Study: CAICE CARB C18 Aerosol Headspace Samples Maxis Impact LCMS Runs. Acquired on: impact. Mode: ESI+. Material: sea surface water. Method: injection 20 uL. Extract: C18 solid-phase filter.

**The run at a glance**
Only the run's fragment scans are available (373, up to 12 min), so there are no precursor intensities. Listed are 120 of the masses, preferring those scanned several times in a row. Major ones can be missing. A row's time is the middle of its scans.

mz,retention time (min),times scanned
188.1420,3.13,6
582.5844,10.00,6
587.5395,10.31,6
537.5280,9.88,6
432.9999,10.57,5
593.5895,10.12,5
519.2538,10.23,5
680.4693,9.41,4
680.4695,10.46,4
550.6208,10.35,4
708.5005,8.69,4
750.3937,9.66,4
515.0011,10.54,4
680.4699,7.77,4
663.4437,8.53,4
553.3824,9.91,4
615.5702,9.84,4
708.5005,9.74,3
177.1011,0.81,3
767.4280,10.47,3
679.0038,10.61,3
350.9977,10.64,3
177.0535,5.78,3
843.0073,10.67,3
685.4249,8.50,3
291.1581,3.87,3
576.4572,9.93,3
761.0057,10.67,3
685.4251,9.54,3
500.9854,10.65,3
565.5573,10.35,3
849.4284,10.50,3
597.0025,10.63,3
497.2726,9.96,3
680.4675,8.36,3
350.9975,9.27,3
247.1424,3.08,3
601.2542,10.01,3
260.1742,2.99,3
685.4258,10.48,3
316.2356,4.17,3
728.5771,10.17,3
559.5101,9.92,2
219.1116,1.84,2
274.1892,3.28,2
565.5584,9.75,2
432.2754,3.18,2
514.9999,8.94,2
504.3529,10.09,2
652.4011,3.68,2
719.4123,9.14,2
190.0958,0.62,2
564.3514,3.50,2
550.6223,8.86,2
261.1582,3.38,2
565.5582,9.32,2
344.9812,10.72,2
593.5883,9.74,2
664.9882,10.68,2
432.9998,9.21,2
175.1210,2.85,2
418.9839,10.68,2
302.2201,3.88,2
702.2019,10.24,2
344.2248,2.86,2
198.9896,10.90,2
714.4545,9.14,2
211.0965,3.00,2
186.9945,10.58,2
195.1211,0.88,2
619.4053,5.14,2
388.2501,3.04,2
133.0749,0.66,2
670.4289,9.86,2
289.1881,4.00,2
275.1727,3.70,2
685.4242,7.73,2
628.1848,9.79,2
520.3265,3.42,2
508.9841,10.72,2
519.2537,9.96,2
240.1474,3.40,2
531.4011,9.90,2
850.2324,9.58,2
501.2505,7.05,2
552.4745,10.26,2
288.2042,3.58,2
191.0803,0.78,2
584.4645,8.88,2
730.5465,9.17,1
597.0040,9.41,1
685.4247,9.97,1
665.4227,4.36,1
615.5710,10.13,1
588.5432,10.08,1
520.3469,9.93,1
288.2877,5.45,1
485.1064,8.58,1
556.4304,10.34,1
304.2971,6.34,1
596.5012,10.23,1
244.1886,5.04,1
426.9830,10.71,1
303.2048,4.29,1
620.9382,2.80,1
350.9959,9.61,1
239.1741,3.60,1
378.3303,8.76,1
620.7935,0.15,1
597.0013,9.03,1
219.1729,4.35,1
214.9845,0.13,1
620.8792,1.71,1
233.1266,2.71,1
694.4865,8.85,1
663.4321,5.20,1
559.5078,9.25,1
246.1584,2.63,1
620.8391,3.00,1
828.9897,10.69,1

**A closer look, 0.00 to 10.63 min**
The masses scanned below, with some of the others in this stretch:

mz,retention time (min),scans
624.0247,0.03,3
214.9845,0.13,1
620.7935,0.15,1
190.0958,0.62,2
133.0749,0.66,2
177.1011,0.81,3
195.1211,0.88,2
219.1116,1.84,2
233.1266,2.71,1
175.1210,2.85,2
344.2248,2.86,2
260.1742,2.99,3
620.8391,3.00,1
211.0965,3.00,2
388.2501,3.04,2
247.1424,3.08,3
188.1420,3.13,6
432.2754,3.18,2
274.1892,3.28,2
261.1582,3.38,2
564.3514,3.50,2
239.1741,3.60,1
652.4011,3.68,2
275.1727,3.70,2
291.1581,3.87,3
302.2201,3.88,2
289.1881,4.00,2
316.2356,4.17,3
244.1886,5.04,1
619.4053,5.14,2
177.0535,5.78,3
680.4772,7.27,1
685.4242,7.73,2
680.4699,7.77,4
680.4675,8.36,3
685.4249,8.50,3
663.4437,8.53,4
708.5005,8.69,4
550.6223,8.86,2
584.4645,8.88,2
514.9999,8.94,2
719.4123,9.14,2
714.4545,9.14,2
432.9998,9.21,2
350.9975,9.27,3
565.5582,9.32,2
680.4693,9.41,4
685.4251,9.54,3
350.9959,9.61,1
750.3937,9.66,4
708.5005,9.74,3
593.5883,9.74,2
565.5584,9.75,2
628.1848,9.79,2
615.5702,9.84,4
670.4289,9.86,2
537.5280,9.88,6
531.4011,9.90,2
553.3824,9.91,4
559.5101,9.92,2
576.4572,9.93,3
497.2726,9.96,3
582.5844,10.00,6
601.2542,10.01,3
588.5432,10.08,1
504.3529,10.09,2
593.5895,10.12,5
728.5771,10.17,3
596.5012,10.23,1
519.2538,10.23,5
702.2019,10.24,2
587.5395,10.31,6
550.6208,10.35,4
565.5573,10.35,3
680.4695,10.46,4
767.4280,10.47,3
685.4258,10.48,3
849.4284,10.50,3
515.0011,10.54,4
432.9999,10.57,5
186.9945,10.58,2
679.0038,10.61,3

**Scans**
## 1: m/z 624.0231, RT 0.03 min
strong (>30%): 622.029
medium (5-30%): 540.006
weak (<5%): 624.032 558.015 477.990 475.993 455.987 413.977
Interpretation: Reads as inorganic or metal-containing ion. This scan alone may not settle the call.

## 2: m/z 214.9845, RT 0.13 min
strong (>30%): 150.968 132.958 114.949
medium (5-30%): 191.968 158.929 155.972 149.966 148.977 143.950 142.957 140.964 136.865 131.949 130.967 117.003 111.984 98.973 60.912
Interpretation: Reads as inorganic or metal-containing ion. This scan alone may not settle the call.

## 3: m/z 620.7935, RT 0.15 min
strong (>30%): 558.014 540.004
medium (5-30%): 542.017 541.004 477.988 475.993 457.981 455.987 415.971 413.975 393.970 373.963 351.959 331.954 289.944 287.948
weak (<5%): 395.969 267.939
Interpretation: Reads as inorganic or metal-containing ion.

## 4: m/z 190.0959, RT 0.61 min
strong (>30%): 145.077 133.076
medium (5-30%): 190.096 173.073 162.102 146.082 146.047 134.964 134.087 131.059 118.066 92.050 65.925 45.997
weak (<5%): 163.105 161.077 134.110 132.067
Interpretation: Ion C10H12N3O+, likely [M+H]+ of C10H11N3O; structure open.
Ranked candidates for C10H11N3O [M+H]+:
  N-[2-(1H-benzimidazol-2-yl)ethyl]formamide, O=CNCCc1nc2ccccc2[nH]1 (12%)
  other (88%)
Fragment ions:
  190.096: C10H12N3O+ (precursor)
  162.102: C9H12N3+ loss of CO
  145.077: C9H9N2+ loss of CH3NO
  133.076: C8H9N2+ loss of C2H3NO
  131.059: C8H7N2+ loss of C2H5NO
  118.066: C8H8N+ loss of C2H4N2O
  92.050: C6H6N+ loss of C4H6N2O

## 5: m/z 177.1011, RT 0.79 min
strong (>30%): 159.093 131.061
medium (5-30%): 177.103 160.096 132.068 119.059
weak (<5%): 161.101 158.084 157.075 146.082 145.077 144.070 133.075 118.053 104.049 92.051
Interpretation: Ion C10H13N2O+, likely [M+H]+ of C10H12N2O; structure open.
Ranked candidates for C10H12N2O [M+H]+:
  3-(1H-benzimidazol-2-yl)propan-1-ol, OCCCc1nc2ccccc2[nH]1 (45%)
  other (55%)
Fragment ions:
  177.103: C10H13N2O+ (precursor)
  159.093: C10H11N2+ loss of H2O
  131.061: C8H7N2+ loss of C2H6O
  119.059: C7H7N2+ loss of C3H6O

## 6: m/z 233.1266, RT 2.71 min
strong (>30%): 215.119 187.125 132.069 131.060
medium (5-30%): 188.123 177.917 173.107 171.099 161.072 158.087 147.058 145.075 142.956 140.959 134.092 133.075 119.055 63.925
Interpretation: Ion C13H17N2O2+, likely [M+H]+ of C13H16N2O2; structure open.
Ranked candidates for C13H16N2O2 [M+H]+:
  Pirmagrel, O=C(O)CCCCCc1cccc2cncn12 (29%)
  4-(1H-benzimidazol-2-yl)-3,3-dimethylbutanoic acid, CC(C)(CC(=O)O)Cc1nc2ccccc2[nH]1 (6%)
  6-(1H-benzimidazol-2-yl)hexanoic acid, O=C(O)CCCCCc1nc2ccccc2[nH]1 (6%)
  other (59%)
Fragment ions:
  215.119: C13H15N2O+ loss of H2O
  187.125: C12H15N2+ loss of CH2O2
  173.107: C11H13N2+ loss of C2H4O2
  161.072: C9H9N2O+ loss of C4H8O
  145.075: C9H9N2+ loss of C4H8O2
  131.060: C8H7N2+

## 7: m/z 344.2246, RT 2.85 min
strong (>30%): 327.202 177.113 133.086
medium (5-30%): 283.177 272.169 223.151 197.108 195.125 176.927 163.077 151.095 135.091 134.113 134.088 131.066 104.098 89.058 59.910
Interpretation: heptaethylene glycol, OCCOCCOCCOCCOCCOCCOCCO; C14H30O8, [M+NH4]+. No standard was run.
Ranked candidates for C14H30O8 [M+NH4]+:
  heptaethylene glycol, OCCOCCOCCOCCOCCOCCOCCO (91%)
  other (9%)
Fragment ions:
  327.202: C14H31O8+ loss of NH3
  283.177: C12H27O7+ (*OCCOCCOCCOCCOCCOCCO)
  177.113: C8H17O4+ (*CCOCCOCCOCCO)
  163.077: C10H11O2+
  151.095: C6H15O4+ (*OCCOCCOCCO)
  133.086: C6H13O3+ (*CCOCCOCCO)
  89.058: C4H9O2+ (*CCOCCO)

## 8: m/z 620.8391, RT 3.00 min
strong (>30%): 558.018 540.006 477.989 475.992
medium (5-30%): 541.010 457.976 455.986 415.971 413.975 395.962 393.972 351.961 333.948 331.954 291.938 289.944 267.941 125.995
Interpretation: Reads as inorganic or metal-containing ion.

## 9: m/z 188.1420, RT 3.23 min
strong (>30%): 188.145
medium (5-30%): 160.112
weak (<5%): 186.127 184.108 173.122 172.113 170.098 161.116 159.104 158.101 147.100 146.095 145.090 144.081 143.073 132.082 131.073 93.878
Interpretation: Ion C13H18N+, likely [M+H]+ of C13H17N; structure open.
Ranked candidates for C13H17N [M+H]+:
  1,2,3,4,5,6,7,8-octahydroacridine, c1c2c(nc3c1CCCC3)CCCC2 (20%)
  9-methyl-2,3,5,6,7,8-hexahydro-1H-cyclopenta[b]quinoline, Cc1c2c(nc3c1CCC3)CCCC2 (5%)
  7-methyl-1-azatricyclo[7.3.1.05,13]trideca-5,7,9(13)-triene, Cc1cc2c3c(c1)CCCN3CCC2 (4%)
  other (71%)
Fragment ions:
  188.145: C13H18N+ (precursor)
  172.113: C12H14N+ loss of CH4
  160.112: C11H14N+ loss of C2H4
  146.095: C10H12N+ loss of C3H6
  144.081: C10H10N+ loss of C3H8
  132.082: C9H10N+ loss of C4H8

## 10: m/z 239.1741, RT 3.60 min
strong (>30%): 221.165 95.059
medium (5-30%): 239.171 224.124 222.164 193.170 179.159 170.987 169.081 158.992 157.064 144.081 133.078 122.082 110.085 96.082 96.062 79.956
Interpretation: Best ion formula, uncertain: C13H23N2O2+.
Fragment ions:
  221.165: C13H21N2O+ loss of H2O
  193.170: C12H21N2+ loss of CH2O2
  144.081: C10H10N+
  96.082: C6H10N+
  95.059: C5H7N2+

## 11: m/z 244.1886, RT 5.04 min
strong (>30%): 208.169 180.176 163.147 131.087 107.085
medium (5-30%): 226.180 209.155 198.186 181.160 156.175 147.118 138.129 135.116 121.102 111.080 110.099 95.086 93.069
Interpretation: Ion C13H26NO3+, likely [M+H]+ of C13H25NO3; structure open.
Ranked candidates for C13H25NO3 [M+H]+:
  13-amino-13-oxotridecanoic acid, NC(=O)CCCCCCCCCCCC(=O)O (in silico) (18%)
  12-(methylamino)-12-oxododecanoic acid, CNC(=O)CCCCCCCCCCC(=O)O (3%)
  other (79%)
Fragment ions:
  226.180: C13H24NO2+ loss of H2O
  209.155: C13H21O2+ loss of H2O + NH3
  208.169: C13H22NO+ loss of 2 H2O
  198.186: C12H24NO+ loss of CH2O2
  181.160: C12H21O+ loss of CH5NO2
  180.176: C12H22N+ loss of CH2O2 + H2O
  163.147: C12H19+
  156.175: C10H22N+ loss of C3H4O3
  147.118: C11H15+
  138.129: C9H16N+
  135.116: C10H15+
  131.087: C10H11+
  121.102: C9H13+
  111.080: C7H11O+
  107.085: C8H11+
  95.086: C7H11+
  93.069: C7H9+

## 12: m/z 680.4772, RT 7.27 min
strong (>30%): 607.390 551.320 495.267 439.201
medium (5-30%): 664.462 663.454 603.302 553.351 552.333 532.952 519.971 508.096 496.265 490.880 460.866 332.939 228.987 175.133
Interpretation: Best ion formula, uncertain: C42H67NO4P+.

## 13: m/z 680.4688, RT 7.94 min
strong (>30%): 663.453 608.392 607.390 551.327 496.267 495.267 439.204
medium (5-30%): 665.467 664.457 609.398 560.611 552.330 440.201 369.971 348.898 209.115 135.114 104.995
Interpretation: Best ion formula, uncertain: C42H67NO4P+.
Fragment ions:
  663.453: C42H64O4P+ loss of NH3
  607.390: C38H56O4P+ loss of C4H11N
  551.327: C34H48O4P+
  496.267: C29H39NO4P+
  495.267: C30H40O4P+
  440.201: C25H31NO4P+
  439.204: C26H32O4P+

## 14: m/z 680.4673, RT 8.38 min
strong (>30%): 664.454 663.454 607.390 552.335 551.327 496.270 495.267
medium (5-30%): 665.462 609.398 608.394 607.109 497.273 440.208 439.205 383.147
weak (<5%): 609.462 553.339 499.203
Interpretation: Best ion formula, uncertain: C42H67NO4P+. Likely class: Organic phosphoric acids and derivatives.
Fragment ions:
  664.454: C41H63NO4P+ loss of CH4
  663.454: C42H64O4P+ loss of NH3
  607.390: C38H56O4P+ loss of C4H11N
  551.327: C34H48O4P+
  495.267: C30H40O4P+
  439.205: C26H32O4P+

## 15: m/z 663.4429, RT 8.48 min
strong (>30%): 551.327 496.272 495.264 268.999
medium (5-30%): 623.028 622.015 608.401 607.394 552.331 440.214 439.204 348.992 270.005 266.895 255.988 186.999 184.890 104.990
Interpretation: Best ion formula, uncertain: C42H64O4P+. This scan alone may not settle the call.
Ranked candidates for C42H63O4P [M+H]+:
  Tris(2,4-di-tert-butylphenyl)phosphate, CC(C)(C)c1ccc(OP(=O)(Oc2ccc(C(C)(C)C)cc2C(C)(C)C)Oc2ccc(C(C)(C)C)cc2C(C)(C)C)c(C(C)(C)C)c1 (31%)
  tris(2,6-ditert-butylphenyl) phosphate, CC(C)(C)c1cccc(C(C)(C)C)c1OP(=O)(Oc1c(C(C)(C)C)cccc1C(C)(C)C)Oc1c(C(C)(C)C)cccc1C(C)(C)C (4%)
  other (65%)
Fragment ions:
  607.394: C38H56O4P+ loss of C4H8
  551.327: C34H48O4P+
  495.264: C30H40O4P+
  439.204: C26H32O4P+

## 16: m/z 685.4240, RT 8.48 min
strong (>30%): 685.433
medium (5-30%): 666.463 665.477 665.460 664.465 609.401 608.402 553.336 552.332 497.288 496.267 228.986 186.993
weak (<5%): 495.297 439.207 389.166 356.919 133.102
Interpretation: Best ion formula, uncertain: C42H63NaO4P+. Another ion of the same compound would help confirm this.

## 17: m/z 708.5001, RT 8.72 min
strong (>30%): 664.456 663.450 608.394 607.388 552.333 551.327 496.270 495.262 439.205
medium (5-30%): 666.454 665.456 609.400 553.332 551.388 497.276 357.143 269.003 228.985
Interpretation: Losses from the precursor: C3H6 to 666.454, C2H7N to 663.450.

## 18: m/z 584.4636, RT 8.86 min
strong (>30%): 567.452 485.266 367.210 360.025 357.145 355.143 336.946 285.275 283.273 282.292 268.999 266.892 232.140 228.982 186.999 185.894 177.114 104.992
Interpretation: Best ion formula, uncertain: C30H66NO9+. This scan alone may not settle the call. Much of the strong signal is not assigned to this ion.

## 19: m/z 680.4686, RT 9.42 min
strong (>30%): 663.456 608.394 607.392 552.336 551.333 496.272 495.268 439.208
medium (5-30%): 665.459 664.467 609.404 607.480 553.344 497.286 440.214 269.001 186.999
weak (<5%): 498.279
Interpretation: Likely Tris(2,4-di-tert-butylphenyl)phosphate, CC(C)(C)c1ccc(OP(=O)(Oc2ccc(C(C)(C)C)cc2C(C)(C)C)Oc2ccc(C(C)(C)C)cc2C(C)(C)C)c(C(C)(C)C)c1 (C42H63O4P, [M+NH4]+).
Ranked candidates for C42H63O4P [M+NH4]+:
  Tris(2,4-di-tert-butylphenyl)phosphate, CC(C)(C)c1ccc(OP(=O)(Oc2ccc(C(C)(C)C)cc2C(C)(C)C)Oc2ccc(C(C)(C)C)cc2C(C)(C)C)c(C(C)(C)C)c1 (79%)
  other (21%)
Fragment ions:
  663.456: C42H64O4P+ loss of NH3
  609.404: C38H58O4P+ loss of C4H9N
  607.392: C38H56O4P+ loss of C4H11N
  553.344: C34H50O4P+
  551.333: C34H48O4P+
  497.286: C30H42O4P+
  495.268: C30H40O4P+
  439.208: C26H32O4P+

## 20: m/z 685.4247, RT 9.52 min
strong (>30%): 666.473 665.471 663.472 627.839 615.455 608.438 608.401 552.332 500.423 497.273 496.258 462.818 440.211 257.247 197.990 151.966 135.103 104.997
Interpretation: Best ion formula, uncertain: C42H63NaO4P+. Another ion of the same compound would help confirm this.

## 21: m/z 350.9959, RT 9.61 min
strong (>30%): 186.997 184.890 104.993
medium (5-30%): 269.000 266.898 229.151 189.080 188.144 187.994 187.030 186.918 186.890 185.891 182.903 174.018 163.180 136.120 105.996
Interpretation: Reads as salt cluster ion (C8H12O8Na5+). This scan alone may not settle the call.

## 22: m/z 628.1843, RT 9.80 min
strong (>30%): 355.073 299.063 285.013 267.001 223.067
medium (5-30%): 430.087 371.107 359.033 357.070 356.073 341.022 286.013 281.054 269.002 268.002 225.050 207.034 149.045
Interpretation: No confident match or formula.

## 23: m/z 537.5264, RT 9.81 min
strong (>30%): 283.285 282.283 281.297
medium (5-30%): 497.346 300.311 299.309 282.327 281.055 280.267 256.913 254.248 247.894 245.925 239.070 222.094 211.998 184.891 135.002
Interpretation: Tentatively N-[2-(hexadecanoylamino)ethyl]hexadecanamide, CCCCCCCCCCCCCCCC(=O)NCCNC(=O)CCCCCCCCCCCCCCC or a related isomer (C34H68N2O2, [M+H]+). This scan alone may not settle the call.
Fragment ions:
  299.309: C18H39N2O+
  282.283: C18H36NO+
  281.297: C18H37N2+
  254.248: C16H32NO+

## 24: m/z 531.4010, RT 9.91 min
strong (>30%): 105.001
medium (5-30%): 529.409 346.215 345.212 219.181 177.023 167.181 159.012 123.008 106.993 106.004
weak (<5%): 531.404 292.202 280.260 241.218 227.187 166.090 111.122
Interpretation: Best ion formula, uncertain: C30H59O5S+.
Ranked candidates for C30H58O5S [M+H]+:
  Didodecyl 3,3'-sulphinylbispropionate, CCCCCCCCCCCCOC(=O)CC[S+]([O-])CCC(=O)OCCCCCCCCCCCC (20%)
  CCCCCCCCCCCCOC(=O)CCSCCC(=O)OCCCCCCC(O)CCCCC (5%)
  other (75%)
Fragment ions:
  531.404: C30H59O5S+ (precursor)
  345.212: C18H33O4S+
  241.218: C15H29O2+
  177.023: C6H9O4S+
  167.181: C12H23+
  159.012: C6H7O3S+
  105.001: C3H5O2S+

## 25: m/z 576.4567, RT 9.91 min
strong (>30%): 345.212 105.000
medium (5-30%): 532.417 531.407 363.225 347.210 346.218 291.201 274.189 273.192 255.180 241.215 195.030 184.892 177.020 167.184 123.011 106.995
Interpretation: Ion formula C32H66NO5S+; adduct and structure open. This scan alone may not settle the call.
Fragment ions:
  531.407: C30H59O5S+ loss of C2H7N
  291.201: C15H31O3S+
  255.180: C15H27OS+
  241.215: C15H29O2+
  123.011: C3H7O3S+
  105.000: C3H5O2S+

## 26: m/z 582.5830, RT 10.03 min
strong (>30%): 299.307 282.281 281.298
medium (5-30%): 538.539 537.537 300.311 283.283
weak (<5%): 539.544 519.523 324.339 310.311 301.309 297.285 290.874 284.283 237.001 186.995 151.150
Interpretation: Tentatively N-[2-(hexadecanoylamino)ethyl]octadecanamide, CCCCCCCCCCCCCCCCCC(=O)NCCNC(=O)CCCCCCCCCCCCCCC or a related isomer (C36H72N2O2, [M+NH4]+).
Fragment ions:
  537.537: C34H69N2O2+ loss of C2H7N
  299.307: C18H39N2O+
  282.281: C18H36NO+
  281.298: C18H37N2+

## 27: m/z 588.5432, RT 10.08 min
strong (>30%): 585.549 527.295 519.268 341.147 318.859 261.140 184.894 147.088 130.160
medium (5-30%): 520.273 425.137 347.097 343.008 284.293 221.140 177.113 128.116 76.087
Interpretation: Fragments with one fitting formula: 130.160 C8H20N+, 76.087 C2H10N3+.

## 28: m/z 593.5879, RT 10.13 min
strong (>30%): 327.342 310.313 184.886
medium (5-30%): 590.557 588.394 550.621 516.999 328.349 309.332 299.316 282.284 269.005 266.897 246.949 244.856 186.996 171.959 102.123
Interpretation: Best ion formula, uncertain: C38H77N2O2+. This scan alone may not settle the call. Much of the strong signal is not assigned to this ion.

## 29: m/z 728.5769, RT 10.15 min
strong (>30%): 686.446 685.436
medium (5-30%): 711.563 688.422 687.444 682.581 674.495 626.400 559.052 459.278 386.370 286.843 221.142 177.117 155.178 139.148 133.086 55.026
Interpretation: Fragments with one fitting formula: 155.178 C11H23+, 139.148 C10H19+.

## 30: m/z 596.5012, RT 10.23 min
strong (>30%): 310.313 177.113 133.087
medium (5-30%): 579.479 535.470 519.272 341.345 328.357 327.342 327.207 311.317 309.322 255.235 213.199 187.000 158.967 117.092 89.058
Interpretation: Losses from the precursor: NH3 to 579.479.

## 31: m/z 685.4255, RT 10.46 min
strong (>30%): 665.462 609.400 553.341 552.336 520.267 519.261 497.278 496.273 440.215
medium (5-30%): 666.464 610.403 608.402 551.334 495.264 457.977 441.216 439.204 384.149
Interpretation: [M+Na]+ of C42H63O4P; best candidate, uncertain: Tris(2,4-di-tert-butylphenyl)phosphate, CC(C)(C)c1ccc(OP(=O)(Oc2ccc(C(C)(C)C)cc2C(C)(C)C)Oc2ccc(C(C)(C)C)cc2C(C)(C)C)c(C(C)(C)C)c1. Another ion of the same compound would help confirm this.
Fragment ions:
  551.334: C34H48O4P+

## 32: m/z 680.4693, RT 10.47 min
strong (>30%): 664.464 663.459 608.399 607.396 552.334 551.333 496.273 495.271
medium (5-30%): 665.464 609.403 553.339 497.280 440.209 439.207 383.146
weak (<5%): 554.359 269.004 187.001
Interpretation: Appears at about the same time as scan 31, and the two masses fit one molecule, C42H63O4P, as [M+Na]+ there and [M+NH4]+ here. Likely Tris(2,4-di-tert-butylphenyl)phosphate, CC(C)(C)c1ccc(OP(=O)(Oc2ccc(C(C)(C)C)cc2C(C)(C)C)Oc2ccc(C(C)(C)C)cc2C(C)(C)C)c(C(C)(C)C)c1 (C42H63O4P, [M+NH4]+).
Ranked candidates for C42H63O4P [M+NH4]+:
  Tris(2,4-di-tert-butylphenyl)phosphate, CC(C)(C)c1ccc(OP(=O)(Oc2ccc(C(C)(C)C)cc2C(C)(C)C)Oc2ccc(C(C)(C)C)cc2C(C)(C)C)c(C(C)(C)C)c1 (73%)
  other (27%)
Fragment ions:
  663.459: C42H64O4P+ loss of NH3
  607.396: C38H56O4P+ loss of C4H11N
  551.333: C34H48O4P+
  497.280: C30H42O4P+
  495.271: C30H40O4P+
  439.207: C26H32O4P+

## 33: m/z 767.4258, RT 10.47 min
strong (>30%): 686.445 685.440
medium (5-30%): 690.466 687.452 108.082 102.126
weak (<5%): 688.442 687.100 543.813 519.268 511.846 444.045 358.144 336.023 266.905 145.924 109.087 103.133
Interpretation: Fragments with one fitting formula: 108.082 C7H10N+, 102.126 C6H16N+.

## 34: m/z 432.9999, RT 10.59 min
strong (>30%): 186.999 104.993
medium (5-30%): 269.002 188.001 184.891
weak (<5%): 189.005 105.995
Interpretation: Reads as salt cluster ion (C10H15O10Na6+). This scan alone may not settle the call.

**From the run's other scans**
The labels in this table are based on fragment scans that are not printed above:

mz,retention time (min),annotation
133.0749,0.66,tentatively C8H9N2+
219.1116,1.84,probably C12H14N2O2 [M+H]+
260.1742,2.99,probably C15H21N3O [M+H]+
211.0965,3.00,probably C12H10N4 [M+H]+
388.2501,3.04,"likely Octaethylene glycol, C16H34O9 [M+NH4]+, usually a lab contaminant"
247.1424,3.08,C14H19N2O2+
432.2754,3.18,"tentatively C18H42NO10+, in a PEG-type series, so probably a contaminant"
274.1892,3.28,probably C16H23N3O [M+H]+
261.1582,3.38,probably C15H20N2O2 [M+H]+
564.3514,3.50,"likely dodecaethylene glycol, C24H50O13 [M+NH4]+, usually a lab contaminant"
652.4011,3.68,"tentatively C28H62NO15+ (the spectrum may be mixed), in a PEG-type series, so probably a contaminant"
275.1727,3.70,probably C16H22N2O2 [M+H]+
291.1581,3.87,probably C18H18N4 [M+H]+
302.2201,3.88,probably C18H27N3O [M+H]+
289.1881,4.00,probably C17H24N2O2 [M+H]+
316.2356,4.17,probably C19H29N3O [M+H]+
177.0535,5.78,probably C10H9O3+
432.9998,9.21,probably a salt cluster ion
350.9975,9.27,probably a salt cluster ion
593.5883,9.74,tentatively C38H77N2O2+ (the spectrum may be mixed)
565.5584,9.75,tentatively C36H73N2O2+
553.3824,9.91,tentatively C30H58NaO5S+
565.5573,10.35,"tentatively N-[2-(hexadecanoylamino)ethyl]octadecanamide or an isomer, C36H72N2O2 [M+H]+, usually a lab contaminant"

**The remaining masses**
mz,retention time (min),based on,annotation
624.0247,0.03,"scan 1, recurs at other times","probably an inorganic or metal-containing ion (perhaps background, or a peak's tail)"
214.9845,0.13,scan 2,probably an inorganic or metal-containing ion
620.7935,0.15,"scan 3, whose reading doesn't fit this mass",unknown
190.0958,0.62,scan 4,probably C10H11N3O [M+H]+
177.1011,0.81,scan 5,probably C10H12N2O [M+H]+
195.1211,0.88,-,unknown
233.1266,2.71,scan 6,probably C13H16N2O2 [M+H]+
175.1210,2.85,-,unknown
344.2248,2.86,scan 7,"heptaethylene glycol, C14H30O8 [M+NH4]+, usually a lab contaminant"
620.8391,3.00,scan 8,probably an inorganic or metal-containing ion
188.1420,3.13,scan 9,probably C13H17N [M+H]+
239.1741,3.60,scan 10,tentatively C13H23N2O2+
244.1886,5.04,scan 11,probably C13H25NO3 [M+H]+
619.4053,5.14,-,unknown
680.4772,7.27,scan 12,tentatively C42H67NO4P+
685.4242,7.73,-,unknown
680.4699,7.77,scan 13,tentatively C42H67NO4P+
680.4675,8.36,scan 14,tentatively C42H67NO4P+
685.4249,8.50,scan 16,tentatively C42H63NaO4P+
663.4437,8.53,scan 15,tentatively C42H64O4P+
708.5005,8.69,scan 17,unknown
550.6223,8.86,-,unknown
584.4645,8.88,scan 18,tentatively C30H66NO9+ (the spectrum may be mixed)
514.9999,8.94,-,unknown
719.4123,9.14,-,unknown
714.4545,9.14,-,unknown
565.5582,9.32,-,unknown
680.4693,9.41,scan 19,"likely Tris(2,4-di-tert-butylphenyl)phosphate, C42H63O4P [M+NH4]+, usually a lab contaminant"
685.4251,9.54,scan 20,tentatively C42H63NaO4P+
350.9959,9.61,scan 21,probably a salt cluster ion
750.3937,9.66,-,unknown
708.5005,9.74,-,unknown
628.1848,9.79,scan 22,unknown
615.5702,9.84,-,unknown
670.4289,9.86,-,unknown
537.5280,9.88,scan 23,"tentatively N-[2-(hexadecanoylamino)ethyl]hexadecanamide or an isomer, C34H68N2O2 [M+H]+, usually a lab contaminant"
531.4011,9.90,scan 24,tentatively C30H59O5S+
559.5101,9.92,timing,"probably [M+Na]+ of the molecule that gives 537.5280 (tentatively N-[2-(hexadecanoylamino)ethyl]hexadecanamide or an isomer), usually a lab contaminant"
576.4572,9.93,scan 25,probably C32H66NO5S+
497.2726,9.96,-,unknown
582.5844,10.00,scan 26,"tentatively N-[2-(hexadecanoylamino)ethyl]octadecanamide or an isomer, C36H72N2O2 [M+NH4]+, usually a lab contaminant"
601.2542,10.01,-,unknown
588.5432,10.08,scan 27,unknown
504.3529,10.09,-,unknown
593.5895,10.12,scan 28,tentatively C38H77N2O2+ (the spectrum may be mixed)
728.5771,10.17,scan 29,unknown
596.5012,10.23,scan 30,unknown
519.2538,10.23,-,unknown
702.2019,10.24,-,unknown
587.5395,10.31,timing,"probably [M+Na]+ of the molecule that gives 565.5573 (tentatively N-[2-(hexadecanoylamino)ethyl]octadecanamide or an isomer), usually a lab contaminant"
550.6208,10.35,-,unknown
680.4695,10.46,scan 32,"likely Tris(2,4-di-tert-butylphenyl)phosphate, C42H63O4P [M+NH4]+, usually a lab contaminant"
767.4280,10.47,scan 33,unknown
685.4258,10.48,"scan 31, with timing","probably [M+Na]+ of the molecule that gives 680.4695 (likely Tris(2,4-di-tert-butylphenyl)phosphate), usually a lab contaminant"
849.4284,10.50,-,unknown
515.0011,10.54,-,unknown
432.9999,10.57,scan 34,probably a salt cluster ion
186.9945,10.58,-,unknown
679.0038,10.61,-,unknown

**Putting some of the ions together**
- At 9.88 min, 2 masses probably come from one molecule, tentatively N-[2-(hexadecanoylamino)ethyl]hexadecanamide or an isomer (C34H68N2O2), usually a lab contaminant: 537.5280 [M+H]+ and 559.5101 [M+Na]+.
- At 10.35 min, 2 masses probably come from one molecule, tentatively N-[2-(hexadecanoylamino)ethyl]octadecanamide or an isomer (C36H72N2O2), usually a lab contaminant: 565.5573 [M+H]+ and 587.5395 [M+Na]+.
- At 10.46 min, 2 masses probably come from one molecule, likely Tris(2,4-di-tert-butylphenyl)phosphate (C42H63O4P), usually a lab contaminant: 680.4695 [M+NH4]+ and 685.4258 [M+Na]+.